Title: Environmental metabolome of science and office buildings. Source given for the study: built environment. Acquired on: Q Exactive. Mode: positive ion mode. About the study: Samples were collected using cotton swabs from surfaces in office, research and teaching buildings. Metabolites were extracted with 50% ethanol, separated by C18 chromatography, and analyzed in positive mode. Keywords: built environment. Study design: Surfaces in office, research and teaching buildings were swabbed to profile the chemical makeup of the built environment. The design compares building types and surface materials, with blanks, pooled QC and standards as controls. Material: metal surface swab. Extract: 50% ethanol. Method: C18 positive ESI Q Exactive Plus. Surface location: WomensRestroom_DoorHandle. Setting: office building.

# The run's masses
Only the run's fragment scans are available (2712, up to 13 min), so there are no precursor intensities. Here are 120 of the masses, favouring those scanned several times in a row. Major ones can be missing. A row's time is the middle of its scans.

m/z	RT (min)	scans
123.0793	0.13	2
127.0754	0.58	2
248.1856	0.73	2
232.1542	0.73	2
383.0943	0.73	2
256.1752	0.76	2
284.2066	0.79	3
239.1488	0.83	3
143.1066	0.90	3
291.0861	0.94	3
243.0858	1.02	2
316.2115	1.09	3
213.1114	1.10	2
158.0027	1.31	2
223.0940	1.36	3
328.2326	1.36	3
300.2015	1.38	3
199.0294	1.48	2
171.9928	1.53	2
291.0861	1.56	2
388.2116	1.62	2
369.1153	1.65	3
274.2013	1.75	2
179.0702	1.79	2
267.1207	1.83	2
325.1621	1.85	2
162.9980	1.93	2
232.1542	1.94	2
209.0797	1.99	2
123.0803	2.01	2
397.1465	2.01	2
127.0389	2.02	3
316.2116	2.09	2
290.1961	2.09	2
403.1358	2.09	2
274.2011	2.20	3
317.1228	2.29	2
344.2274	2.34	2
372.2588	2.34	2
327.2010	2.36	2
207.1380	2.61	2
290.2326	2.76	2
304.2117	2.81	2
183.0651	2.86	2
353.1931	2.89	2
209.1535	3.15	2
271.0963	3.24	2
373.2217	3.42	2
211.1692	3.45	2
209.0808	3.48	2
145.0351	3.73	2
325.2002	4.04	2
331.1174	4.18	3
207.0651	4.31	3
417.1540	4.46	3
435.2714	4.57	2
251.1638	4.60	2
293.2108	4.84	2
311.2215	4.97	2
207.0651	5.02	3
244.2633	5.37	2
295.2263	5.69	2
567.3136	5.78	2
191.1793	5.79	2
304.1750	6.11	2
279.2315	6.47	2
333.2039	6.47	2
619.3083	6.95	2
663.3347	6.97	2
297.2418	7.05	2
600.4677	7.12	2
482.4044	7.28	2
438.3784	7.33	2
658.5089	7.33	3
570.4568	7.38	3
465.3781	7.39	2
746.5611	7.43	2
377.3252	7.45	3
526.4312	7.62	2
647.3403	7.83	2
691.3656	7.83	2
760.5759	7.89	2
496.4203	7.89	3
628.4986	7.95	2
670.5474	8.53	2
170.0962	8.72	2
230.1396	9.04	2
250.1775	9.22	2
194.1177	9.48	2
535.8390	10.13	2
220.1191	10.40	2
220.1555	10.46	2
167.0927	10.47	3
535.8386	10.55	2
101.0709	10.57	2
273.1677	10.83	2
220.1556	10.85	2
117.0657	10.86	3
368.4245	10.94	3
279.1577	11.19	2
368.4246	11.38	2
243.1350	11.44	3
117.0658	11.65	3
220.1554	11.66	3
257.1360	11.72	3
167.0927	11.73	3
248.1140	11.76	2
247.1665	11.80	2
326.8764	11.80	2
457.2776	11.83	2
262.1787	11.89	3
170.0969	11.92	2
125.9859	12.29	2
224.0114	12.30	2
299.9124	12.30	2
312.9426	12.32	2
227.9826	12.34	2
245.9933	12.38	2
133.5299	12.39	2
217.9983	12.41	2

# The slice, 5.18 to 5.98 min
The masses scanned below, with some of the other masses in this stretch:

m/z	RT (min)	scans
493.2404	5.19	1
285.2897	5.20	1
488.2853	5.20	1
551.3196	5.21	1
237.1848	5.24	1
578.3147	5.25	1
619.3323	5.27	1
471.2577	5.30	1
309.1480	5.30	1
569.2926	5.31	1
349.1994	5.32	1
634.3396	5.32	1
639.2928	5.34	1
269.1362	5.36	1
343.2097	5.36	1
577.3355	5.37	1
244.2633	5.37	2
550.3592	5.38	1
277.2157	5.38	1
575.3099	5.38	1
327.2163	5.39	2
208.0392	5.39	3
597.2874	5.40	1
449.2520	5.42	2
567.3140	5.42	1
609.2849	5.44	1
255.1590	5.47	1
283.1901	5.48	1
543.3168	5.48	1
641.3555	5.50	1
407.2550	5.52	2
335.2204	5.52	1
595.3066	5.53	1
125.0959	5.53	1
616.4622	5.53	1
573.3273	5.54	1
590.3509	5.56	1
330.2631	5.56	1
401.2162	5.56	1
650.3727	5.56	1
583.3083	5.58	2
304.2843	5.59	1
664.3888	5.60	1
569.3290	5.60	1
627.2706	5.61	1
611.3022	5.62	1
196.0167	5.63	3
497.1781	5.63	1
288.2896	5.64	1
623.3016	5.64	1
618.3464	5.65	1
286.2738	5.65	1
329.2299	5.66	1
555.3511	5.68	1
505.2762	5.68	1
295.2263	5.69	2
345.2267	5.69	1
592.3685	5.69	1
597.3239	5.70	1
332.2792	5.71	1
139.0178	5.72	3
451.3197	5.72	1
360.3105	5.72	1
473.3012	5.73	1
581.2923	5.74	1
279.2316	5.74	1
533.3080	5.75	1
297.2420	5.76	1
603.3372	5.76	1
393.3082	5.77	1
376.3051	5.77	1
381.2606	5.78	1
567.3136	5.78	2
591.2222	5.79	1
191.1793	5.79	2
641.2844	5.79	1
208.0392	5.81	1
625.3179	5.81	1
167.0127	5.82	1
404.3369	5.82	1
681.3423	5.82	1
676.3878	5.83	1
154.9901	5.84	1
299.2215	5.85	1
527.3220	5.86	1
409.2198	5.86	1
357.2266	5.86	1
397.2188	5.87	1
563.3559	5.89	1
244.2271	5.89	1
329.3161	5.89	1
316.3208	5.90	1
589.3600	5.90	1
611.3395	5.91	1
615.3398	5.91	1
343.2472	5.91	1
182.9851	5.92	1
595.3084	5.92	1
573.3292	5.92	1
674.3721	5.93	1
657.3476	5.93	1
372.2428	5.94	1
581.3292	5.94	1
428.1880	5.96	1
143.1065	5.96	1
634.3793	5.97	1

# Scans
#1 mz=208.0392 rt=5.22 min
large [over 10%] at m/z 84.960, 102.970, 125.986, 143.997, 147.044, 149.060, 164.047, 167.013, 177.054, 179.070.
Likely calcium adduct ion: CaC7H10N3O2+. A better scan would help confirm this. Estimated probability 0.79.

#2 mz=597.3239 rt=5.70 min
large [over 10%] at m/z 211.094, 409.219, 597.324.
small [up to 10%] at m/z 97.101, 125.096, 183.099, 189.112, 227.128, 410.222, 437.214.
Tentative composition C29H50NaO11+.
Assigned peaks:
- 97.101: C7H13+
- 125.096: C8H13O+
- 183.099: C8H16NaO3+
- 189.112: C9H17O4+
- 211.094: C9H16NaO4+
- 227.128: C12H19O4+
- 409.219: C20H34NaO7+ (C9H16O4 lost)
- 437.214: C21H34NaO8+ (C8H16O3 lost)
- 597.324: C29H50NaO11+ (precursor)

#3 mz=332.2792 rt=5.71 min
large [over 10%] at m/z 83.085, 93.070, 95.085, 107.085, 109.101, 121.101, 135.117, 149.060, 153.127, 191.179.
Likely formula C18H34O4 ([M+NH4]+, ion C18H38NO4+). Estimated probability 0.89.
Possible structures for C18H34O4 [M+NH4]+ (probability):
- 0.15 CC(C)CC(C)(C#CC(C)(CC(C)C)OCCO)OCCO
- 0.85 other
Assigned peaks:
- 83.085: C6H11+
- 93.070: C7H9+
- 95.085: C7H11+
- 107.085: C8H11+
- 109.101: C8H13+
- 121.101: C9H13+
- 135.117: C10H15+
- 153.127: C10H17O+

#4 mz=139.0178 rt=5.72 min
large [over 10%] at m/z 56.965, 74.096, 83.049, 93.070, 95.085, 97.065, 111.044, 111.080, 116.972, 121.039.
No annotation.

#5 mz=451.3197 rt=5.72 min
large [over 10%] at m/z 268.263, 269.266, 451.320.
[M+H]+ of C22H46N2O5S; a weak lead is CCCCCCCCCCCCCC(=O)NCCC[N+](C)(C)CC(O)CS(=O)(=O)[O-] or something close to it. Estimated probability 0.67.
Assigned peaks:
- 268.263: C17H34NO+ (C5H13NO4S lost)
- 451.320: C22H47N2O5S+ (precursor)

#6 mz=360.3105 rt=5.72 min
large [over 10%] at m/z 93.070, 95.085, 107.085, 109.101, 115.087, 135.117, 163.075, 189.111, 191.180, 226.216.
Tentative composition C20H42NO4+. Estimated probability 0.51.
Assigned peaks:
- 93.070: C7H9+
- 95.085: C7H11+
- 107.085: C8H11+
- 109.101: C8H13+
- 135.117: C10H15+
- 189.111: C9H17O4+ (C11H25N lost)
- 191.180: C14H23+
- 226.216: C14H28NO+ (C6H14O3 lost)

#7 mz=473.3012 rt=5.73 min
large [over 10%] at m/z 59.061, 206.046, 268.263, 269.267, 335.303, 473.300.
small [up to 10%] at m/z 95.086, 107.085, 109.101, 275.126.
Appears at about the same time as scan 5, and the two masses fit one molecule, C22H46N2O5S, as [M+H]+ there and [M+Na]+ here. That would make the ion C22H46N2NaO5S+.
Possible structures for C22H46N2O5S [M+Na]+ (probability):
- 0.38 CCCCCCCCCCCCCC(=O)NCCC[N+](C)(C)CC(O)CS(=O)(=O)[O-]
- 0.62 other
Assigned peaks:
- 59.061: C2H7N2+
- 95.086: C7H11+
- 107.085: C8H11+
- 109.101: C8H13+
- 206.046: C5H13NNaO4S+
- 268.263: C17H34NO+
- 335.303: C19H40N2NaO+ (C3H6O4S lost)
- 473.300: C22H46N2NaO5S+ (precursor)

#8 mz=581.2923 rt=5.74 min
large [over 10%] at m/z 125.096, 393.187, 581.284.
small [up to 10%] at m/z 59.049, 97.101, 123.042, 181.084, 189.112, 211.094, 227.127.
Formula candidates: C28H46NaO11+, score 0.12. Fragments with one fitting formula: 125.096 C8H13O+, 97.101 C7H13+, 59.049 C3H7O+.

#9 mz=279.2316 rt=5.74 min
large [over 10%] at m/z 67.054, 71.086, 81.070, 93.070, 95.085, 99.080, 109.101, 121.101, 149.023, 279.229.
Ion formula C18H31O2+; adduct and structure open. Estimated probability 1.00.
Assigned peaks:
- 67.054: C5H7+
- 71.086: C5H11+
- 81.070: C6H9+ (C12H22O2 lost)
- 93.070: C7H9+ (C11H22O2 lost)
- 95.085: C7H11+ (C11H20O2 lost)
- 99.080: C6H11O+ (C12H20O lost)
- 109.101: C8H13+ (C10H18O2 lost)
- 121.101: C9H13+ (C9H18O2 lost)
- 279.229: C18H31O2+ (precursor)

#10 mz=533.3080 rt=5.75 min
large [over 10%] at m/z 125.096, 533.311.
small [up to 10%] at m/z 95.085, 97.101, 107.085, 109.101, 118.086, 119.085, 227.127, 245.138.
Likely formula C28H46O8 ([M+Na]+, ion C28H46NaO8+). A better scan would help confirm this. Estimated probability 0.86.
Assigned peaks:
- 95.085: C7H11+
- 97.101: C7H13+
- 107.085: C8H11+
- 109.101: C8H13+
- 119.085: C9H11+
- 125.096: C8H13O+
- 227.127: C12H19O4+
- 245.138: C12H21O5+
- 533.311: C28H46NaO8+ (precursor)

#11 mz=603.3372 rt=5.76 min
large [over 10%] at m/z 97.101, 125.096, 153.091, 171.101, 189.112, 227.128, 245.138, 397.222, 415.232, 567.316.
Tentative composition C30H51O12+.
Assigned peaks:
- 97.101: C7H13+
- 125.096: C8H13O+
- 153.091: C9H13O2+
- 171.101: C9H15O3+
- 189.112: C9H17O4+
- 227.128: C12H19O4+
- 245.138: C12H21O5+
- 397.222: C21H33O7+
- 415.232: C21H35O8+ (C9H16O4 lost)
- 567.316: C30H47O10+ (2 H2O lost)

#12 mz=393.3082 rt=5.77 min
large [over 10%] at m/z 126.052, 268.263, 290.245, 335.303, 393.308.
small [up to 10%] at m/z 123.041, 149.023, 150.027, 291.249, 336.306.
[M+Na]+ of C21H42N2O3; probably Myristamidopropyl betaine, CCCCCCCCCCCCCC(=O)NCCC[N+](C)(C)CC(=O)[O-] or a near isomer. Estimated probability 0.71. Class: Carboxylic acids and derivatives.
Assigned peaks:
- 123.041: C5H8NaO2+
- 126.052: C4H9NNaO2+
- 268.263: C17H34NO+ (C4H8NNaO2 lost)
- 290.245: C17H33NNaO+ (C4H9NO2 lost)
- 335.303: C19H40N2NaO+ (C2H2O2 lost)
- 393.308: C21H42N2NaO3+ (precursor)

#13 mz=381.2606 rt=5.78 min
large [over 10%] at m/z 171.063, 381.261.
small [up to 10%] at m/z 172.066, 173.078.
Tentative composition C20H38NaO5+. Estimated probability 0.67.
Assigned peaks:
- 171.063: C6H12NaO4+
- 173.078: C6H14NaO4+
- 381.261: C20H38NaO5+ (precursor)

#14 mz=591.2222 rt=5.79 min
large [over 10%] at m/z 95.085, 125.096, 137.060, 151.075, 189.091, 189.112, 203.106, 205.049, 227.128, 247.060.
Formula candidates: C33H35O10+, score 0.79. If C33H35O10+: assigned product ions: 247.060 C13H11O5+, 227.128 C12H19O4+, 205.049 C11H9O4+, 203.106 C13H15O2+, 189.112 C9H17O4+, 189.091 C12H13O2+, 151.075 C9H11O2+, 137.060 C8H9O2+, 125.096 C8H13O+, 95.085 C7H11+.

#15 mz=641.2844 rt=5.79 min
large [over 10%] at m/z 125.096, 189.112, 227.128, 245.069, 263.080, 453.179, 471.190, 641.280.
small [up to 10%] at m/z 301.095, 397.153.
Fragments with one fitting formula: 125.096 C8H13O+.

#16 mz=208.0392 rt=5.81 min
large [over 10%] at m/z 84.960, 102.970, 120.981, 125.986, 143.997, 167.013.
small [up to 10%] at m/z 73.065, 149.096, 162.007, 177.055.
Likely calcium adduct ion: CaC7H10N3O2+. A better scan would help confirm this. Estimated probability 0.79.

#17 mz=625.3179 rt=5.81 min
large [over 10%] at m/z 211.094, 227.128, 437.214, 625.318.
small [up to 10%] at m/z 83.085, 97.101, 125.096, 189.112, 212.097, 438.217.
Tentative composition C30H50NaO12+.
Assigned peaks:
- 83.085: C6H11+
- 97.101: C7H13+
- 125.096: C8H13O+
- 189.112: C9H17O4+
- 211.094: C9H16NaO4+
- 227.128: C12H19O4+
- 437.214: C21H34NaO8+ (C9H16O4 lost)
- 625.318: C30H50NaO12+ (precursor)

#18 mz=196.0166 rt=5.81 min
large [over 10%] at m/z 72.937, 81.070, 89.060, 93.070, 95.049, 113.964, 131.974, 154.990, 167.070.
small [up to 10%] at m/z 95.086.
Likely iron adduct ion: FeC6H10N3O+. Estimated probability 0.60.

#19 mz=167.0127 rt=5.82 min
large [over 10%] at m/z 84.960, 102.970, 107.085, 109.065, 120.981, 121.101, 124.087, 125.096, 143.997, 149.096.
Likely calcium adduct ion: CaC5H7N2O2+. Estimated probability 0.54.

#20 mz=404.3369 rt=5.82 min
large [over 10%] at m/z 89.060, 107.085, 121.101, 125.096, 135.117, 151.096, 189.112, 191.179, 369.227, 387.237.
Tentative composition C22H46NO5+. Another ion of the same compound would help confirm this. Estimated probability 0.55.
Assigned peaks:
- 107.085: C8H11+
- 121.101: C9H13+
- 125.096: C8H13O+
- 135.117: C10H15+
- 151.096: C6H15O4+
- 189.112: C9H17O4+
- 191.179: C14H23+

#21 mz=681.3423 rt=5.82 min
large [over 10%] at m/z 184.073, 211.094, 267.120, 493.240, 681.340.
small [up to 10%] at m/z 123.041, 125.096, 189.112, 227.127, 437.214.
Fragments with one fitting formula: 125.096 C8H13O+.

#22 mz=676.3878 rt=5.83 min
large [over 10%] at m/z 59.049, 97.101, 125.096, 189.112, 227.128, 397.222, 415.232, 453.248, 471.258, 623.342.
Formula candidates: C33H58NO13+, score 0.19. Fragments with one fitting formula: 125.096 C8H13O+, 97.101 C7H13+, 59.049 C3H7O+.

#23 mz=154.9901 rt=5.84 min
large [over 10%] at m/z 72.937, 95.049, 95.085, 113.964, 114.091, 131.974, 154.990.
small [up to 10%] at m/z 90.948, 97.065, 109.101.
Likely iron adduct ion: FeC4H7N2O+. A better scan would help confirm this. Estimated probability 0.94.

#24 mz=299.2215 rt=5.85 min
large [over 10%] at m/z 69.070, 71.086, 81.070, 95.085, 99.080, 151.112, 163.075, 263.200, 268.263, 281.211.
Likely formula C17H30O4 ([M+H]+, ion C17H31O4+). Estimated probability 0.84.
Assigned peaks:
- 69.070: C5H9+
- 71.086: C5H11+
- 81.070: C6H9+
- 95.085: C7H11+
- 99.080: C6H11O+
- 151.112: C10H15O+ (C7H16O3 lost)
- 163.075: C10H11O2+
- 263.200: C17H27O2+ (2 H2O lost)
- 281.211: C17H29O3+ (H2O lost)

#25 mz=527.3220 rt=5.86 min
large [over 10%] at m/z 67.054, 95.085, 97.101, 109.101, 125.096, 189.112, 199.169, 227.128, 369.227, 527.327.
Formula candidates: C28H47O9+, score 0.74; C29H43N4O5+, score 0.17; C29H51O4S2+, score 0.09. If C28H47O9+: assigned ions: 369.227 C20H33O6+, 227.128 C12H19O4+, 199.169 C12H23O2+, 189.112 C9H17O4+, 125.096 C8H13O+, 109.101 C8H13+, 97.101 C7H13+, 95.085 C7H11+, 67.054 C5H7+.

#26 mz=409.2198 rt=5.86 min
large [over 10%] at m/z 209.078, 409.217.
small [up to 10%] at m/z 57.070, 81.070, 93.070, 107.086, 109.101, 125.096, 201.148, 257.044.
Formula candidates: C20H34NaO7+, score 0.08. Fragments with one fitting formula: 125.096 C8H13O+, 109.101 C8H13+, 107.086 C8H11+, 93.070 C7H9+, 81.070 C6H9+, 57.070 C4H9+.

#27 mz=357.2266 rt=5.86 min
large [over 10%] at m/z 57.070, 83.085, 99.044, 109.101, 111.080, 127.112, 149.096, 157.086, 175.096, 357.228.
Tentative composition C19H33O6+. Estimated probability 0.69.
Assigned peaks:
- 57.070: C4H9+
- 83.085: C6H11+
- 99.044: C5H7O2+
- 109.101: C8H13+
- 111.080: C7H11O+
- 127.112: C8H15O+
- 149.096: C10H13O+
- 157.086: C8H13O3+
- 175.096: C8H15O4+ (C11H18O2 lost)
- 357.228: C19H33O6+ (precursor)

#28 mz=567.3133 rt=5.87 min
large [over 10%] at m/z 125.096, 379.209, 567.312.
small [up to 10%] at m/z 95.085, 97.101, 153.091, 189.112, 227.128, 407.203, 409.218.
Tentative composition C28H48NaO10+. Another ion of the same compound would help confirm this. Estimated probability 0.77.
Assigned peaks:
- 95.085: C7H11+
- 97.101: C7H13+
- 125.096: C8H13O+
- 153.091: C9H13O2+
- 189.112: C9H17O4+
- 227.128: C12H19O4+
- 379.209: C19H32NaO6+ (C9H16O4 lost)
- 407.203: C20H32NaO7+ (C8H16O3 lost)
- 409.218: C20H34NaO7+ (C8H14O3 lost)
- 567.312: C28H48NaO10+ (precursor)

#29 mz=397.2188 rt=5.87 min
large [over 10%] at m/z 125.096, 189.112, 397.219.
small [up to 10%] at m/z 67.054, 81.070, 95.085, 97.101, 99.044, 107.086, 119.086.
Formula candidates: C19H34NaO7+, score 0.11. Fragments with one fitting formula: 125.096 C8H13O+, 119.086 C9H11+, 107.086 C8H11+, 99.044 C5H7O2+, 97.101 C7H13+, 95.085 C7H11+, 81.070 C6H9+, 67.054 C5H7+.

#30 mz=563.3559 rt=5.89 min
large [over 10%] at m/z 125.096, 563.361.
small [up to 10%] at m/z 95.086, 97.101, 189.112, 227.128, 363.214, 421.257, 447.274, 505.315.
Formula candidates: C32H51O8+, score 0.72; C30H52NaO8+, score 0.10. If C32H51O8+: assigned product ions: 505.315 C29H45O7+, 447.274 C26H39O6+, 421.257 C24H37O6+, 227.128 C12H19O4+, 189.112 C9H17O4+, 125.096 C8H13O+, 97.101 C7H13+, 95.086 C7H11+.

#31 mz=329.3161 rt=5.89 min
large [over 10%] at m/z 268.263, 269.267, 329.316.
[M+H]+ of C19H40N2O2; probably N,N-dimethyl-3-(tetradecanoylamino)propan-1-amine oxide, CCCCCCCCCCCCCC(=O)NCCC[N+](C)(C)[O-] or a near isomer. Estimated probability 0.72. Class: Fatty Acyls.
Assigned peaks:
- 268.263: C17H34NO+ (C2H7NO lost)
- 329.316: C19H41N2O2+ (precursor)

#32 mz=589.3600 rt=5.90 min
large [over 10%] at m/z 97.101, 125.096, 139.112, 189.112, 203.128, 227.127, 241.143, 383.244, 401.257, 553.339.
Tentative composition C30H53O11+.
Assigned peaks:
- 97.101: C7H13+
- 125.096: C8H13O+
- 139.112: C9H15O+
- 189.112: C9H17O4+
- 203.128: C10H19O4+
- 227.127: C12H19O4+
- 241.143: C13H21O4+
- 553.339: C30H49O9+ (2 H2O lost)

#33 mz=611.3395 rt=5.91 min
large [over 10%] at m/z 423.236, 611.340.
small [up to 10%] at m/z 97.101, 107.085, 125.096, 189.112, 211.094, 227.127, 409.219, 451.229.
Fragments with one fitting formula: 125.096 C8H13O+, 107.085 C8H11+, 97.101 C7H13+.

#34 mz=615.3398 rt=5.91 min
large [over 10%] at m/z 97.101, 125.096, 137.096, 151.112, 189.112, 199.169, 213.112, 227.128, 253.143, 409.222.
Formula candidates: C30H52N2O9P+, score 0.16. Fragments with one fitting formula: 151.112 C10H15O+, 137.096 C9H13O+, 125.096 C8H13O+, 97.101 C7H13+.

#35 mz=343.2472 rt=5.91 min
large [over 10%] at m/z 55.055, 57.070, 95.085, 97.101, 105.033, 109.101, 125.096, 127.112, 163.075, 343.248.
Tentative composition C19H35O5+.
Assigned peaks:
- 55.055: C4H7+
- 57.070: C4H9+
- 95.085: C7H11+
- 97.101: C7H13+
- 105.033: C7H5O+
- 109.101: C8H13+
- 125.096: C8H13O+
- 127.112: C8H15O+
- 163.075: C10H11O2+
- 343.248: C19H35O5+ (precursor)

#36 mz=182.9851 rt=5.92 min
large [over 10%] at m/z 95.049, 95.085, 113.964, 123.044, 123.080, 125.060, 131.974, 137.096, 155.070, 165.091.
Likely iron adduct ion: FeC5H7N2O2+. A better scan would help confirm this. Estimated probability 0.92.

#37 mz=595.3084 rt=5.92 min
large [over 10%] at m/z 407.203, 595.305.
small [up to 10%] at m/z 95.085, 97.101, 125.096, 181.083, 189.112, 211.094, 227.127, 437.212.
Tentative composition C29H48NaO11+. Another ion of the same compound would help confirm this. Estimated probability 0.56.
Assigned peaks:
- 95.085: C7H11+
- 97.101: C7H13+
- 125.096: C8H13O+
- 181.083: C8H14NaO3+
- 189.112: C9H17O4+
- 211.094: C9H16NaO4+
- 227.127: C12H19O4+
- 407.203: C20H32NaO7+ (C9H16O4 lost)
- 595.305: C29H48NaO11+ (precursor)

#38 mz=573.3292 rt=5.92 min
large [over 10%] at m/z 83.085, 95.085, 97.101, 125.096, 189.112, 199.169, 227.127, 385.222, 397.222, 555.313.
Fragments with one fitting formula: 125.096 C8H13O+, 97.101 C7H13+, 95.085 C7H11+, 83.085 C6H11+.

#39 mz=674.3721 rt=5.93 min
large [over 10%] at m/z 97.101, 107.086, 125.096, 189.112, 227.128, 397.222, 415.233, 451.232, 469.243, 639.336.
Tentative composition C33H56NO13+. Another ion of the same compound would help confirm this. Estimated probability 0.66.
Assigned peaks:
- 97.101: C7H13+
- 107.086: C8H11+
- 125.096: C8H13O+
- 189.112: C9H17O4+
- 227.128: C12H19O4+
- 397.222: C21H33O7+
- 415.233: C21H35O8+
- 451.232: C24H35O8+
- 469.243: C24H37O9+
- 639.336: C33H51O12+ (H2O + NH3 lost)

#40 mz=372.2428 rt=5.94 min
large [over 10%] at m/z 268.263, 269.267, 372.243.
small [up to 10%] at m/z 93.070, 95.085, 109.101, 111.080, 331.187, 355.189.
Fragments with one fitting formula: 111.080 C7H11O+, 93.070 C7H9+.

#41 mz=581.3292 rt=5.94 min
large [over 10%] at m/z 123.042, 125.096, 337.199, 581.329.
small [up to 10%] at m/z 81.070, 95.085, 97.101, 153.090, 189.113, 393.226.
Tentative composition C29H50NaO10+. The call may need more than this one scan. Estimated probability 0.60.
Assigned peaks:
- 81.070: C6H9+
- 95.085: C7H11+
- 97.101: C7H13+
- 123.042: C5H8NaO2+
- 125.096: C8H13O+
- 153.090: C9H13O2+
- 189.113: C9H17O4+
- 337.199: C17H30NaO5+
- 393.226: C22H33O6+
- 581.329: C29H50NaO10+ (precursor)

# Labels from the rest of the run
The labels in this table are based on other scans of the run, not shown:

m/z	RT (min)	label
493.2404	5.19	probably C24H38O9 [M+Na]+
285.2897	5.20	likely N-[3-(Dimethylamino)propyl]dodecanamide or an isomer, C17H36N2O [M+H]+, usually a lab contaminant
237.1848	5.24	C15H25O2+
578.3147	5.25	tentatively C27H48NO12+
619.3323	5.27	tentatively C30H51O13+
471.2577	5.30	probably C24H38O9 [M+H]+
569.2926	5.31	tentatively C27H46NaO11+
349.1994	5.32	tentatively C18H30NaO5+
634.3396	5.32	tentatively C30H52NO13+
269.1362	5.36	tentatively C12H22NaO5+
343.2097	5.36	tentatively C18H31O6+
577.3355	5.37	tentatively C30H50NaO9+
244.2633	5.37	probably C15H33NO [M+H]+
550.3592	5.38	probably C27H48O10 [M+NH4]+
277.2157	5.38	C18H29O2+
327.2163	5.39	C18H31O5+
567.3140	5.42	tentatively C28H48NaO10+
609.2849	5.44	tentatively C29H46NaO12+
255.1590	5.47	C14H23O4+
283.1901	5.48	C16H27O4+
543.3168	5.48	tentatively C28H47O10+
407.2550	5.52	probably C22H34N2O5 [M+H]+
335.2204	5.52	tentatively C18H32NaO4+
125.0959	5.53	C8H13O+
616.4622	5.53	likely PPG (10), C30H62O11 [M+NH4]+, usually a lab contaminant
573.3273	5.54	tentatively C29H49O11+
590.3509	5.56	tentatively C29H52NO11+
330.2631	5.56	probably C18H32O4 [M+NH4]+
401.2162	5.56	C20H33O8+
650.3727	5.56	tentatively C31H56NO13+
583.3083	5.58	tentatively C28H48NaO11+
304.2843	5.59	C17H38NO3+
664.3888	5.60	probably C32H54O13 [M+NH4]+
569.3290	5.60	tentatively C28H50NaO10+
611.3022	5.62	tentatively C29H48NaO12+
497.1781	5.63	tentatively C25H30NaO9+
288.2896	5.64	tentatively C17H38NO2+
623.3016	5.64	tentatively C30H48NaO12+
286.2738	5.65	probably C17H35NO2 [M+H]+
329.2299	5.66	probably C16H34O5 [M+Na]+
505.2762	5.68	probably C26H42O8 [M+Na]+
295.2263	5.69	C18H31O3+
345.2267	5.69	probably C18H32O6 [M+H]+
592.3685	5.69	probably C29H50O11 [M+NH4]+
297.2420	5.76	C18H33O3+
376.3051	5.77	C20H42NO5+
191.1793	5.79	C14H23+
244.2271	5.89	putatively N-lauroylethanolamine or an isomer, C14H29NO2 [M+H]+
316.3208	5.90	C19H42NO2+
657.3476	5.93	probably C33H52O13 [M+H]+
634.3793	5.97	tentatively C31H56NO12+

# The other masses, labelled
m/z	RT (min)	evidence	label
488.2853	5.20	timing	probably [M+NH4]+ of the molecule that gives 493.2404 (C24H38O9)
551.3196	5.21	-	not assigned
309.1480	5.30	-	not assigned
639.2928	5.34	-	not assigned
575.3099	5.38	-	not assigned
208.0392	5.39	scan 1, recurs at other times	probably a calcium adduct ion (perhaps background, or a peak's tail)
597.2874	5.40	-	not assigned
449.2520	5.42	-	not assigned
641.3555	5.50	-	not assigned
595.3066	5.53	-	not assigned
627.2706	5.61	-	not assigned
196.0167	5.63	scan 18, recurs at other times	probably an iron adduct ion (perhaps background, or a peak's tail)
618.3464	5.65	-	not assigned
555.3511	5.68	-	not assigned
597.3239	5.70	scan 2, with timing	probably [M+Na]+ of the molecule that gives 592.3685 (C29H50O11)
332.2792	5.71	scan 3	probably C18H34O4 [M+NH4]+
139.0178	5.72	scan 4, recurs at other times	not assigned (perhaps background, or a peak's tail)
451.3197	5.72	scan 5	tentatively CCCCCCCCCCCCCC(=O)NCCC[N+](C)(C)CC(O)CS(=O)(=O)[O-] or an isomer, C22H46N2O5S [M+H]+, usually a lab contaminant
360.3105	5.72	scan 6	tentatively C20H42NO4+
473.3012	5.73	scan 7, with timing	probably [M+Na]+ of the molecule that gives 451.3197 (C22H46N2O5S), usually a lab contaminant
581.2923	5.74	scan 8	not assigned
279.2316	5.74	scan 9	C18H31O2+
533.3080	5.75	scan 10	probably C28H46O8 [M+Na]+
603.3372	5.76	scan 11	tentatively C30H51O12+
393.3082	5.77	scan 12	likely Myristamidopropyl betaine or an isomer, C21H42N2O3 [M+Na]+, usually a lab contaminant
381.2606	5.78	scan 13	tentatively C20H38NaO5+
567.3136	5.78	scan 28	tentatively C28H48NaO10+
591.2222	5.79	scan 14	not assigned
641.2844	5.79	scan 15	not assigned
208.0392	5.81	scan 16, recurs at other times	probably a calcium adduct ion (perhaps background, or a peak's tail)
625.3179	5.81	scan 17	tentatively C30H50NaO12+
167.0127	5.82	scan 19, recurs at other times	probably a calcium adduct ion (perhaps background, or a peak's tail)
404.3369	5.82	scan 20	tentatively C22H46NO5+
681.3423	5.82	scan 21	not assigned
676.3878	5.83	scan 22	not assigned
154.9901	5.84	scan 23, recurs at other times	probably an iron adduct ion (perhaps background, or a peak's tail)
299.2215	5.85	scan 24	probably C17H30O4 [M+H]+
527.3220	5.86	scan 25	not assigned
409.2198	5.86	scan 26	not assigned
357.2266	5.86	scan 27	tentatively C19H33O6+
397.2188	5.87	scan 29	not assigned
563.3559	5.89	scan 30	not assigned
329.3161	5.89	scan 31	likely N,N-dimethyl-3-(tetradecanoylamino)propan-1-amine oxide or an isomer, C19H40N2O2 [M+H]+, usually a lab contaminant
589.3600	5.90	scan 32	tentatively C30H53O11+
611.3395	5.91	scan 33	not assigned
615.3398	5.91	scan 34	not assigned
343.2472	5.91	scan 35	tentatively C19H35O5+
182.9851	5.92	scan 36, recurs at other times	probably an iron adduct ion (perhaps background, or a peak's tail)
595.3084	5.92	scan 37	tentatively C29H48NaO11+
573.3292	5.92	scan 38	not assigned
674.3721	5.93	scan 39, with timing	probably [M+NH4]+ of the molecule that gives 657.3476 (C33H52O13)
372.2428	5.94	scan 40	not assigned
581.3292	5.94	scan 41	tentatively C29H50NaO10+
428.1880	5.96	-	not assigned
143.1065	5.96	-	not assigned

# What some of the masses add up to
- At 5.19 min, 2 masses probably come from one molecule, C24H38O9: 493.2404 [M+Na]+ and 488.2853 [M+NH4]+.
- At 5.69 min, 2 masses probably come from one molecule, C29H50O11: 592.3685 [M+NH4]+ and 597.3239 [M+Na]+.
- At 5.72 min, 2 masses probably come from one molecule, tentatively CCCCCCCCCCCCCC(=O)NCCC[N+](C)(C)CC(O)CS(=O)(=O)[O-] or an isomer (C22H46N2O5S), usually a lab contaminant: 451.3197 [M+H]+ and 473.3012 [M+Na]+.
- At 5.93 min, 2 masses probably come from one molecule, C33H52O13: 657.3476 [M+H]+ and 674.3721 [M+NH4]+.